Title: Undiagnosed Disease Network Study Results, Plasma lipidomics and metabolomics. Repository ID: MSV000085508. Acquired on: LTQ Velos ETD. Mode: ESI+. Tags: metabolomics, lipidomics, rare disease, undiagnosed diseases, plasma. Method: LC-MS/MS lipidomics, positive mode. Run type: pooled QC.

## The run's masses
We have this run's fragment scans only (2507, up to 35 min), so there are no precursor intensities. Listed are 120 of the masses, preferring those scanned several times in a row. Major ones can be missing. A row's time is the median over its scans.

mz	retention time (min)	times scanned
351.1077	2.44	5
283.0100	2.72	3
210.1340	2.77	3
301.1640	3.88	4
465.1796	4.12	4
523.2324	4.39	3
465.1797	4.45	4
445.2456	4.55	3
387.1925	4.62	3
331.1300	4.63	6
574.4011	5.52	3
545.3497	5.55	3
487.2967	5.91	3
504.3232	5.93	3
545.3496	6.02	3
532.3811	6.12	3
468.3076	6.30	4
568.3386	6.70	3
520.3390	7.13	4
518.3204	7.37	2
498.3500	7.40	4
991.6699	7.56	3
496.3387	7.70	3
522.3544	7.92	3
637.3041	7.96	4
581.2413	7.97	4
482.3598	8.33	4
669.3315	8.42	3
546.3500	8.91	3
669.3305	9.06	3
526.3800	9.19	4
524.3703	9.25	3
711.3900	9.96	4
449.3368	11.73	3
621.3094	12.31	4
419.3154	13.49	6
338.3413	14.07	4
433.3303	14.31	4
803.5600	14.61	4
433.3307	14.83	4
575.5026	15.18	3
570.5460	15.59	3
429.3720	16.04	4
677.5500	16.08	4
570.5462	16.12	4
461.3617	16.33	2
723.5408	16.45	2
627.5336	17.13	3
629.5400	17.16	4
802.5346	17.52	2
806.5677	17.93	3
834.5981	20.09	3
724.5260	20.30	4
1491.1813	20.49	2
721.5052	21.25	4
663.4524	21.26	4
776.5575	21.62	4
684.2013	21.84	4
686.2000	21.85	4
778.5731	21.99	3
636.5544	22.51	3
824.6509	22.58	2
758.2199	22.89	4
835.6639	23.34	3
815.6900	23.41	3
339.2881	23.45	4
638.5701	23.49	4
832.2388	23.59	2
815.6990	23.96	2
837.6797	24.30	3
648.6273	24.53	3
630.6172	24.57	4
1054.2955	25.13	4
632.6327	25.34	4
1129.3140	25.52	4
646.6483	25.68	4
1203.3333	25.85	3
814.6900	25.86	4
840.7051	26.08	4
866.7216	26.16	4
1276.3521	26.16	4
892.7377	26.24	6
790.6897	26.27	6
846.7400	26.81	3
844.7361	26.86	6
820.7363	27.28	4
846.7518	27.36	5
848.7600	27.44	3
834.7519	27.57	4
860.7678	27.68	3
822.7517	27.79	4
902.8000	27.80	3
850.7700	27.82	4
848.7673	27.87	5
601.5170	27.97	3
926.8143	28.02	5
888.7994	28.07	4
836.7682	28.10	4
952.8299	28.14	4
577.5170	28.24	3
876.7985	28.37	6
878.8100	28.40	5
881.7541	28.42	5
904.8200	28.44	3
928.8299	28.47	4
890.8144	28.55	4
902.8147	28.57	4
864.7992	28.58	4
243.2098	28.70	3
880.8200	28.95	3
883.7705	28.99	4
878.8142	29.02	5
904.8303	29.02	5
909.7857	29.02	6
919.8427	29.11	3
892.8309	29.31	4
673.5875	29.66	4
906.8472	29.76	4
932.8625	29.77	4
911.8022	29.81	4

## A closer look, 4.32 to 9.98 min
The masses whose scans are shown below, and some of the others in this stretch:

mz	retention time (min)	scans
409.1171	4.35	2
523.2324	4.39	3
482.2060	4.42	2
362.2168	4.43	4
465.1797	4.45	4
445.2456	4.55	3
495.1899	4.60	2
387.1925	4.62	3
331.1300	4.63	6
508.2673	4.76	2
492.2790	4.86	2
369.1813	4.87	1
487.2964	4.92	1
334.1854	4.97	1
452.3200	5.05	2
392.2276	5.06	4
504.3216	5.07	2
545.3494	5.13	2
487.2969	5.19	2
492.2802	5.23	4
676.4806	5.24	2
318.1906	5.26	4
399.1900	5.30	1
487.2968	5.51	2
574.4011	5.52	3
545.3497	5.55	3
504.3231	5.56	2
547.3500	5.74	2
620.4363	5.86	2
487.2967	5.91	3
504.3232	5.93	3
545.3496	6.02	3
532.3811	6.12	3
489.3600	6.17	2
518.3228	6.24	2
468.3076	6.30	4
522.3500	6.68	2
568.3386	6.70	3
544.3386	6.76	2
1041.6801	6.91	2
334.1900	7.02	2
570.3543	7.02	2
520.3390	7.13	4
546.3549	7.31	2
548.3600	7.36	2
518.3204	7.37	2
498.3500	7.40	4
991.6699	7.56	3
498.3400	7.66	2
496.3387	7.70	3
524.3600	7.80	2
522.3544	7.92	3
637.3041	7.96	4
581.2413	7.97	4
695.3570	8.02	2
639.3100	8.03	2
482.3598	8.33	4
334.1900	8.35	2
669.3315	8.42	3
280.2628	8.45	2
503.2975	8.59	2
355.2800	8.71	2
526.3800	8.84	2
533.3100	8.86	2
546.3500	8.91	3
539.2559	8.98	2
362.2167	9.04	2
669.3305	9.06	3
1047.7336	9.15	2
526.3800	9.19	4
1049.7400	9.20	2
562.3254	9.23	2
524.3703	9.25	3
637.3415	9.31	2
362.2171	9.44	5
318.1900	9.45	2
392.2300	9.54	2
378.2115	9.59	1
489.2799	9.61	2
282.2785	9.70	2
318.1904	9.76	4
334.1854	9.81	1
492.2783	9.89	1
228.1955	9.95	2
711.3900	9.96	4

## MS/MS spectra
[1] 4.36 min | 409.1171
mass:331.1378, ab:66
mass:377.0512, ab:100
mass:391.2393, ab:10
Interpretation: Reads as metal adduct ion. This scan alone may not settle the call. (p = 0.79)

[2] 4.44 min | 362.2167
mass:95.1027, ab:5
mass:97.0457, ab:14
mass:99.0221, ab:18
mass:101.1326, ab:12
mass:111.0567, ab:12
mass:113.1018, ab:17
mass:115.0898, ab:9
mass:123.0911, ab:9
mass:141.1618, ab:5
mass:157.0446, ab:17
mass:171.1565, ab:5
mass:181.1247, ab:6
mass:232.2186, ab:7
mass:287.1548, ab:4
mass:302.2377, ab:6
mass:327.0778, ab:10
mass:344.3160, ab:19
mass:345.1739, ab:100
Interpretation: Ion formula C17H32NO7+; adduct and structure open. This scan alone may not settle the call. Much of the strong signal is not assigned to this ion.

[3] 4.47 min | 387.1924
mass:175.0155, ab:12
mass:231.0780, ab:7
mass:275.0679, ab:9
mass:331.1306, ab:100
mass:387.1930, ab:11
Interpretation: Losses from the precursor: C4H8 to 331.1306. Candidate ion formulas, none certain: C19H32O6P+ 0.57; C24H28NaO3+ 0.08.

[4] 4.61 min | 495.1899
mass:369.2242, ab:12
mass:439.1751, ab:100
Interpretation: Candidate ion formulas, none certain: C22H31N4O7S+ 0.09.

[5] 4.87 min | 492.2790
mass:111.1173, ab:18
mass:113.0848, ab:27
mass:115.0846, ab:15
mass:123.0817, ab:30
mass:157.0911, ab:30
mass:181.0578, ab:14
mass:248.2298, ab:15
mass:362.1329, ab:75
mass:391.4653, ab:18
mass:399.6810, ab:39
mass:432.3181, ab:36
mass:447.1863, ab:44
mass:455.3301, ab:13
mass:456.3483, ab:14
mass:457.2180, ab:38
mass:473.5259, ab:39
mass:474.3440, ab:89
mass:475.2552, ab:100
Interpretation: Ion formula C23H42NO10+; adduct and structure open. This scan alone may not settle the call.

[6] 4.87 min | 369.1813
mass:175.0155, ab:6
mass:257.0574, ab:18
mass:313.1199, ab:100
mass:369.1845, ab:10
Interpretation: Losses from the precursor: C4H8 to 313.1199. Tentative composition C21H25N2O4+. This scan alone may not settle the call.

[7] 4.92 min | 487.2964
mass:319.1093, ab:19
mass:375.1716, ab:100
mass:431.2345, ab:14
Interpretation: Losses from the precursor: C4H8 to 431.2345. Tentatively CC(C)(C)c1cc2c(c(C(C)(C)C)c1)OP(=O)(O)Oc1c(cc(C(C)(C)C)cc1C(C)(C)C)C2 (C29H43O4P, [M+H]+). (p = 0.54). Likely class: Organic phosphoric acids and derivatives.
Possible structures for C29H43O4P [M+H]+ (probability): CC(C)(C)c1cc2c(c(C(C)(C)C)c1)OP(=O)(O)Oc1c(cc(C(C)(C)C)cc1C(C)(C)C)C2 0.54; CC(C)(C)c1ccc2c(C(C)(C)C)c1Cc1c(C(C)(C)C)ccc(c1C(C)(C)C)OP(=O)(O)O2 0.04; COP1(=O)Oc2c(cc(C(C)(C)C)cc2C(C)(C)C)-c2cc(C(C)(C)C)cc(C(C)(C)C)c2O1 0.04; CC(C)(C)c1cc2c(c(C(C)(C)C)c1)Cc1c(cc(C(C)(C)C)cc1C(C)(C)C)OP(=O)(O)O2 0.04; other 0.34

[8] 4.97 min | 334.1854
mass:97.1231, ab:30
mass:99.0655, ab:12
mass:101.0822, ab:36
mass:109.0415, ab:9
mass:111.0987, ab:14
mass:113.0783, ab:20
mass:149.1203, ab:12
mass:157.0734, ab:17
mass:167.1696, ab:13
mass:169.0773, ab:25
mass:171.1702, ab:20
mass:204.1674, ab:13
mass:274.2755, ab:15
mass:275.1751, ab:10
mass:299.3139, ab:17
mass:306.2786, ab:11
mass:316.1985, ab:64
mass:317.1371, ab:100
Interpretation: Ion formula C15H28NO7+; adduct and structure open. This scan alone may not settle the call. Much of the strong signal is not assigned to this ion.

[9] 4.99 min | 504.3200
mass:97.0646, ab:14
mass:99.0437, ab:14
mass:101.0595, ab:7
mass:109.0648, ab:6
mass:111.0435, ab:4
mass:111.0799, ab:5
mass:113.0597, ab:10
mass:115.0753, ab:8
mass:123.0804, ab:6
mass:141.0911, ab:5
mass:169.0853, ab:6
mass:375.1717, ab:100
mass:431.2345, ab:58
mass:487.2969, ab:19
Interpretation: Fragments with one fitting formula: 115.0753 C6H11O2+, 113.0597 C6H9O2+, 101.0595 C5H9O2+, 99.0437 C5H7O2+, 97.0646 C6H9O+.

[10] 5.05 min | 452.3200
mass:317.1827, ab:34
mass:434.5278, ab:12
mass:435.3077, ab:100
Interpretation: Ion formula C22H46NO8+; adduct and structure open. This scan alone may not settle the call. Much of the strong signal is not assigned to this ion.

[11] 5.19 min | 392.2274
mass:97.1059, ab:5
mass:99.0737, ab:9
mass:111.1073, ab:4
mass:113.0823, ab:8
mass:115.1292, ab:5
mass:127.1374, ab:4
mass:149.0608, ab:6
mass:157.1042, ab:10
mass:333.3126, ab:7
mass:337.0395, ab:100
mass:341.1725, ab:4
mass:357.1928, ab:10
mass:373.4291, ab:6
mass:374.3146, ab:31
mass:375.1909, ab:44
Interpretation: Tentative composition C18H34NO8+. This scan alone may not settle the call.

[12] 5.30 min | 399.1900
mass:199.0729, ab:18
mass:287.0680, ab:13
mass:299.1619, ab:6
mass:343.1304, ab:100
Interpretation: Tentative composition C22H27N2O5+. This scan alone may not settle the call.

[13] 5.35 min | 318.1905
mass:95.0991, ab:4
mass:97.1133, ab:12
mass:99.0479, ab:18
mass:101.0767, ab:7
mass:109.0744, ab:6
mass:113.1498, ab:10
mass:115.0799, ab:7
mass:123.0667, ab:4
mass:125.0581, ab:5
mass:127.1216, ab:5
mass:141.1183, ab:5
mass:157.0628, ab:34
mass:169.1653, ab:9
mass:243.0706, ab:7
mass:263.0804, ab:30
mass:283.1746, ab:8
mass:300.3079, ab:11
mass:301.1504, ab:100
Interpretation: Ion formula C15H28NO6+; adduct and structure open. This scan alone may not settle the call.

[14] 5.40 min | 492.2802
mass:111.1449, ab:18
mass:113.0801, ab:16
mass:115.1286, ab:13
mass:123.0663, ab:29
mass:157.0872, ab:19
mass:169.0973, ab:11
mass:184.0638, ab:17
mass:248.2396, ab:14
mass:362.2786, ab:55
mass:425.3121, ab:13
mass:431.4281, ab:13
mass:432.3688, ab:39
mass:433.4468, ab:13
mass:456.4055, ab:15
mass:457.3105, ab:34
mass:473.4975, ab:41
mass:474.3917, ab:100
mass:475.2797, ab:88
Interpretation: Tentative composition C23H42NO10+. This scan alone may not settle the call.

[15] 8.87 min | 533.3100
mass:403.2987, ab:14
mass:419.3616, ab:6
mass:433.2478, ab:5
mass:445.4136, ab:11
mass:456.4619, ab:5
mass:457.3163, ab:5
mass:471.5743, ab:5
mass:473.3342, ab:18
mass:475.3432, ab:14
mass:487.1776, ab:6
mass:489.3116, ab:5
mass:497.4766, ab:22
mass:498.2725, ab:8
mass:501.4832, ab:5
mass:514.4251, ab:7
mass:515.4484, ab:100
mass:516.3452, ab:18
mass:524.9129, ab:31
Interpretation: Tentative composition C30H45O8+. This scan alone may not settle the call.

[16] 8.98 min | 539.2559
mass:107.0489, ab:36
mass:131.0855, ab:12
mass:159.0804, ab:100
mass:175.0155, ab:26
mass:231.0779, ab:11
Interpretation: Fragments with one fitting formula: 131.0855 C10H11+, 107.0489 C7H7O+.

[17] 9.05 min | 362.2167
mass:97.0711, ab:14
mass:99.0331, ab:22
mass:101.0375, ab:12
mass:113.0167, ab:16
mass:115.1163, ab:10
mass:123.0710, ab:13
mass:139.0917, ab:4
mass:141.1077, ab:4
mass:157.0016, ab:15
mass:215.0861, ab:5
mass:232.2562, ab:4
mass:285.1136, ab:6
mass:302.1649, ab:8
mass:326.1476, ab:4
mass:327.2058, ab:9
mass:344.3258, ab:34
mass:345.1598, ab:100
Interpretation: Ion formula C17H32NO7+; adduct and structure open. This scan alone may not settle the call.

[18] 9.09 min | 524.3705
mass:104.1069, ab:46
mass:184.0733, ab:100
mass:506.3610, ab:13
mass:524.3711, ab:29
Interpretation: lysophosphatidylcholine; LPC 18:0; C26H54NO7P; [M+H]+.

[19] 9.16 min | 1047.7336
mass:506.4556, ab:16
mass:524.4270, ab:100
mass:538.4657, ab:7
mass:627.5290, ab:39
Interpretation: Ion formula C52H109N2O14P2+; adduct and structure open. This scan alone may not settle the call. Much of the strong signal is not assigned to this ion.

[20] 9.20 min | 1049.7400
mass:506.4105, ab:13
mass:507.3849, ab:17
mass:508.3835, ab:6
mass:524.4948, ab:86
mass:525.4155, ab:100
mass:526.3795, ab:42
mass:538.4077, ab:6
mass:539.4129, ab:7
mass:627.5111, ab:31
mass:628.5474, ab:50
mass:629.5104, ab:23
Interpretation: Ion formula C52H109N2O14P2+; adduct and structure open. What was isolated is the M+2 isotope of that ion.

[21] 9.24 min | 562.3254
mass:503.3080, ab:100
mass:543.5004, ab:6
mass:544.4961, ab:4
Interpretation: Comes out with scan 18, and together they fit one molecule, C26H54NO7P, as [M+H]+ there and [M+K]+ here. So this ion is probably C26H54KNO7P+.

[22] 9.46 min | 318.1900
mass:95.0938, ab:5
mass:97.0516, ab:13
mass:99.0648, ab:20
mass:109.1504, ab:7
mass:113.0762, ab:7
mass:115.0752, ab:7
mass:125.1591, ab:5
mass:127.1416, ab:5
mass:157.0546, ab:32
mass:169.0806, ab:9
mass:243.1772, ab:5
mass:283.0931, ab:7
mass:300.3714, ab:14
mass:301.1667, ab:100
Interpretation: Tentative composition C15H28NO6+. This scan alone may not settle the call.

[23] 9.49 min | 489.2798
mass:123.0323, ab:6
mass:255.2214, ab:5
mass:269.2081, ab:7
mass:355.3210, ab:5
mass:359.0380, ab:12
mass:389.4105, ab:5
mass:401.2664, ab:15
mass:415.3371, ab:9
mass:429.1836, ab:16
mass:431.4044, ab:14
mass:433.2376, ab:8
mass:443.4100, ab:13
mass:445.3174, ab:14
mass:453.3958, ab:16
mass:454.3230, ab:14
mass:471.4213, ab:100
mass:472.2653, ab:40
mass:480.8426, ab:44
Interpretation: Tentative composition C26H42NaO7+. This scan alone may not settle the call.

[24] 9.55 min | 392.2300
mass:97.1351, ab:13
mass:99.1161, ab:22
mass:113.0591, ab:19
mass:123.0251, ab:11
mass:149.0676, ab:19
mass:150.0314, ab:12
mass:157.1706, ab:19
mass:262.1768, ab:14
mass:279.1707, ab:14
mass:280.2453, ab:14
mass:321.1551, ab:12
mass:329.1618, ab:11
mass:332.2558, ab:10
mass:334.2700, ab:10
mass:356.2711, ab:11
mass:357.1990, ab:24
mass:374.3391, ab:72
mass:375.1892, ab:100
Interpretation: Fragments with one fitting formula: 99.1161 C7H15+.

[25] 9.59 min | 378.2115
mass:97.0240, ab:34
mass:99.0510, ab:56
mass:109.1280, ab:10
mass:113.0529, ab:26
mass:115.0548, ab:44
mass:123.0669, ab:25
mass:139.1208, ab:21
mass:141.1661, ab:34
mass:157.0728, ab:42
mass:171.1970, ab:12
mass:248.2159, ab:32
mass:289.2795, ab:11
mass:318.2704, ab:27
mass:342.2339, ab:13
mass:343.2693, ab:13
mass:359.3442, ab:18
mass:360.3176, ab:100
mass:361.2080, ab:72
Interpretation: Tentative composition C17H32NO8+. This scan alone may not settle the call.

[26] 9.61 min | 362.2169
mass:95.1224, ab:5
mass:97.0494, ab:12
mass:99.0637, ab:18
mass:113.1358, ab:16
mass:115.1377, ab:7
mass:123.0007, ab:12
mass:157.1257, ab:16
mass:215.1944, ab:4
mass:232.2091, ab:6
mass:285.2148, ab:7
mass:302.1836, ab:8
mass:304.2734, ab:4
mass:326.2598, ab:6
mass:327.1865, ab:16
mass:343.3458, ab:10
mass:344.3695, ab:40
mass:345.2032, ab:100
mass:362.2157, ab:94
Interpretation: Ion formula C17H32NO7+; adduct and structure open. This scan alone may not settle the call.

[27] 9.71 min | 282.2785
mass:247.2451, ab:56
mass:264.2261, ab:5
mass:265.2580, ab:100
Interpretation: Ion formula C18H36NO+; adduct and structure open. Much of the strong signal is not assigned to this ion.

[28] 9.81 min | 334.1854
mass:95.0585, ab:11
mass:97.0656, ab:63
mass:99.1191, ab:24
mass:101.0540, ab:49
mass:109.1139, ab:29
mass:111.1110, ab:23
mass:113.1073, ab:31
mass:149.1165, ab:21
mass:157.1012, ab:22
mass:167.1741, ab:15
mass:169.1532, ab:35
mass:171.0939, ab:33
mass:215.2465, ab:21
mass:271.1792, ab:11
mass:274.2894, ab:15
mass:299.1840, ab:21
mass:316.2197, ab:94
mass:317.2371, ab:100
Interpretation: Fragments with one fitting formula: 157.1012 C12H13+, 149.1165 C7H17O3+, 113.1073 C6H13N2+.

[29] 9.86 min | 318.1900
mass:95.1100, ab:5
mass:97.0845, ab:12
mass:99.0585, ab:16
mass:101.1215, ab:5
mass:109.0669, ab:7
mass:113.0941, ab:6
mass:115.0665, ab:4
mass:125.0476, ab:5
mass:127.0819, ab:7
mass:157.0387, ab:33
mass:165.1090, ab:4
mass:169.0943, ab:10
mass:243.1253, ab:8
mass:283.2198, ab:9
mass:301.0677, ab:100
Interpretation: Ion formula C15H28NO6+; adduct and structure open. This scan alone may not settle the call. Much of the strong signal is not assigned to this ion.

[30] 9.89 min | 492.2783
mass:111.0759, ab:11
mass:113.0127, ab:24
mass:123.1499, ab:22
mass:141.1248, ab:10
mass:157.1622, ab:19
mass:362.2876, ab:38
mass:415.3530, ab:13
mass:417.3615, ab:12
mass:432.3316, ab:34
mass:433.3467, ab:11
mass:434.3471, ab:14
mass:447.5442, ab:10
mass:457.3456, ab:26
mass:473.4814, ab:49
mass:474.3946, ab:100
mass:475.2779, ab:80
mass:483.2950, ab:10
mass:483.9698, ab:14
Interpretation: Tentative composition C23H42NO10+. This scan alone may not settle the call.

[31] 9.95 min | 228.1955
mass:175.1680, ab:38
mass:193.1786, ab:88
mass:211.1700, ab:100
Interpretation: Losses from the precursor: NH3 to 211.1700. Tentative composition C13H26NO2+. This scan alone may not settle the call.

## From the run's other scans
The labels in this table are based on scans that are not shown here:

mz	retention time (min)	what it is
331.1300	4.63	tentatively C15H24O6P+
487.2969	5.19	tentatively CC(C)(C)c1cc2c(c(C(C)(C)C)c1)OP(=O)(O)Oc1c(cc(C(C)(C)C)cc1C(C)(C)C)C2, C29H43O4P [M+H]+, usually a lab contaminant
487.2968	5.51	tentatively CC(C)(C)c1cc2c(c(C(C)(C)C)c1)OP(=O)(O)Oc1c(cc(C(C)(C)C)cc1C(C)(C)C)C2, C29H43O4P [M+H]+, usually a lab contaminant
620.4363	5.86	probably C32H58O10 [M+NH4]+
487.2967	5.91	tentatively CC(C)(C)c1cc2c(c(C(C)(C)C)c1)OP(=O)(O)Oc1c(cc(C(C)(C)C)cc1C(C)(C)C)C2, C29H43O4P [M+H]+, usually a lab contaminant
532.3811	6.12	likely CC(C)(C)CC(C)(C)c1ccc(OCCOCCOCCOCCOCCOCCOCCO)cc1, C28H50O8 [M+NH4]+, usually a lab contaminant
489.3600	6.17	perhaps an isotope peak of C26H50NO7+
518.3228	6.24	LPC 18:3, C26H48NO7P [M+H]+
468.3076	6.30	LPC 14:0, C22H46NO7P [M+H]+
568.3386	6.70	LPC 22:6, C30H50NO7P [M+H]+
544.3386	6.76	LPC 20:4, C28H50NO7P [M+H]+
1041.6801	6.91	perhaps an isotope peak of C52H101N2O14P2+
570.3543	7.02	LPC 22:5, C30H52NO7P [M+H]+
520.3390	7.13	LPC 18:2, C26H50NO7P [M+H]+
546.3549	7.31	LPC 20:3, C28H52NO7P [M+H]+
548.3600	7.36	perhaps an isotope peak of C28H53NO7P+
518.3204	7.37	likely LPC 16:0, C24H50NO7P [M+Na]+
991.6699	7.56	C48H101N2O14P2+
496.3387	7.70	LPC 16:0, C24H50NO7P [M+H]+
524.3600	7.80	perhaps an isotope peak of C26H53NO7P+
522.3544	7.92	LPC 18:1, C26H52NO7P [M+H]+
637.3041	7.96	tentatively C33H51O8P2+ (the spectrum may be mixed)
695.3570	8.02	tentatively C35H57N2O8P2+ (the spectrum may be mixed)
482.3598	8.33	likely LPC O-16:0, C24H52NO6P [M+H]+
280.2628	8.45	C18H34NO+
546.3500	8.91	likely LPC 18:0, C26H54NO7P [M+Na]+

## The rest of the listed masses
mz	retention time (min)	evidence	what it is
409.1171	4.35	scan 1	probably a metal adduct ion
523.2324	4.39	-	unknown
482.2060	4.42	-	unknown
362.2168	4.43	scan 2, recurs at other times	probably C17H32NO7+ (the spectrum may be mixed) (perhaps background, or a peak's tail)
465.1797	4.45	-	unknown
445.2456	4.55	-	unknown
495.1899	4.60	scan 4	unknown
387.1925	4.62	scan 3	unknown
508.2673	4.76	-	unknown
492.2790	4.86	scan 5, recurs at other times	probably C23H42NO10+ (perhaps background, or a peak's tail)
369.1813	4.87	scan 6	tentatively C21H25N2O4+
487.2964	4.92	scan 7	tentatively CC(C)(C)c1cc2c(c(C(C)(C)C)c1)OP(=O)(O)Oc1c(cc(C(C)(C)C)cc1C(C)(C)C)C2, C29H43O4P [M+H]+, usually a lab contaminant
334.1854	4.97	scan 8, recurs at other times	probably C15H28NO7+ (the spectrum may be mixed) (perhaps background, or a peak's tail)
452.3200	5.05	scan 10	probably C22H46NO8+ (the spectrum may be mixed)
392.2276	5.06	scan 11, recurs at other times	tentatively C18H34NO8+ (perhaps background, or a peak's tail)
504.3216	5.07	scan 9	unknown
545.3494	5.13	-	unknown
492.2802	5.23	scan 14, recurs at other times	tentatively C23H42NO10+ (perhaps background, or a peak's tail)
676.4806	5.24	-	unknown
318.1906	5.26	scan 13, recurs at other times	probably C15H28NO6+ (perhaps background, or a peak's tail)
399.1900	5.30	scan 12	tentatively C22H27N2O5+
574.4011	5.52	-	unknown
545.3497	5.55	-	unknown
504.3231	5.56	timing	probably [M+NH4]+ of the molecule that gives 487.2968 (C29H43O4P), usually a lab contaminant
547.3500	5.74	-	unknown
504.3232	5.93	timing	probably [M+NH4]+ of the molecule that gives 487.2967 (C29H43O4P), usually a lab contaminant
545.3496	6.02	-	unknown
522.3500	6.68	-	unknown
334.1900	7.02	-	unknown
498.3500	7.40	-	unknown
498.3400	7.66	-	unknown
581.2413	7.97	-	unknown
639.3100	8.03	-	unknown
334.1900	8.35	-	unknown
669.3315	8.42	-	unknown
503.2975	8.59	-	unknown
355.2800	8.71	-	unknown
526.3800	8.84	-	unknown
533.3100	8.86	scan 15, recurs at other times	tentatively C30H45O8+ (perhaps background, or a peak's tail)
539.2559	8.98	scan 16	unknown
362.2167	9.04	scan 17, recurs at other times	probably C17H32NO7+ (perhaps background, or a peak's tail)
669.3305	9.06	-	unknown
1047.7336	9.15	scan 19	probably C52H109N2O14P2+ (the spectrum may be mixed)
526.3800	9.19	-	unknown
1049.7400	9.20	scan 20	perhaps an isotope peak of C52H109N2O14P2+
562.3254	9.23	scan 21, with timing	probably [M+K]+ of the molecule that gives 524.3703 (LPC 18:0)
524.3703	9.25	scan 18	LPC 18:0, C26H54NO7P [M+H]+
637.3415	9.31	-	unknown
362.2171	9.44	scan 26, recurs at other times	probably C17H32NO7+ (perhaps background, or a peak's tail)
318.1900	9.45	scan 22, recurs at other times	tentatively C15H28NO6+ (perhaps background, or a peak's tail)
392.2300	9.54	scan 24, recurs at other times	unknown (perhaps background, or a peak's tail)
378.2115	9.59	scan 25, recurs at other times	tentatively C17H32NO8+ (perhaps background, or a peak's tail)
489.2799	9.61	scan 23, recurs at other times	tentatively C26H42NaO7+ (perhaps background, or a peak's tail)
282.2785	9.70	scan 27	probably C18H36NO+ (the spectrum may be mixed)
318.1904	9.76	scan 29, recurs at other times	probably C15H28NO6+ (the spectrum may be mixed) (perhaps background, or a peak's tail)
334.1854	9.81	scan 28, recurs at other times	unknown (perhaps background, or a peak's tail)
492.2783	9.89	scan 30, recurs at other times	tentatively C23H42NO10+ (perhaps background, or a peak's tail)
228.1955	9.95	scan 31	tentatively C13H26NO2+
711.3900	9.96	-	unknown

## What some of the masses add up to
- At 5.51 min, 2 masses probably come from one molecule, tentatively CC(C)(C)c1cc2c(c(C(C)(C)C)c1)OP(=O)(O)Oc1c(cc(C(C)(C)C)cc1C(C)(C)C)C2 (C29H43O4P), usually a lab contaminant: 487.2968 [M+H]+ and 504.3231 [M+NH4]+.
- At 5.91 min, 2 masses probably come from one molecule, tentatively CC(C)(C)c1cc2c(c(C(C)(C)C)c1)OP(=O)(O)Oc1c(cc(C(C)(C)C)cc1C(C)(C)C)C2 (C29H43O4P), usually a lab contaminant: 487.2967 [M+H]+ and 504.3232 [M+NH4]+.
- At 9.25 min, 2 masses probably come from one molecule, LPC 18:0 (C26H54NO7P): 524.3703 [M+H]+ and 562.3254 [M+K]+.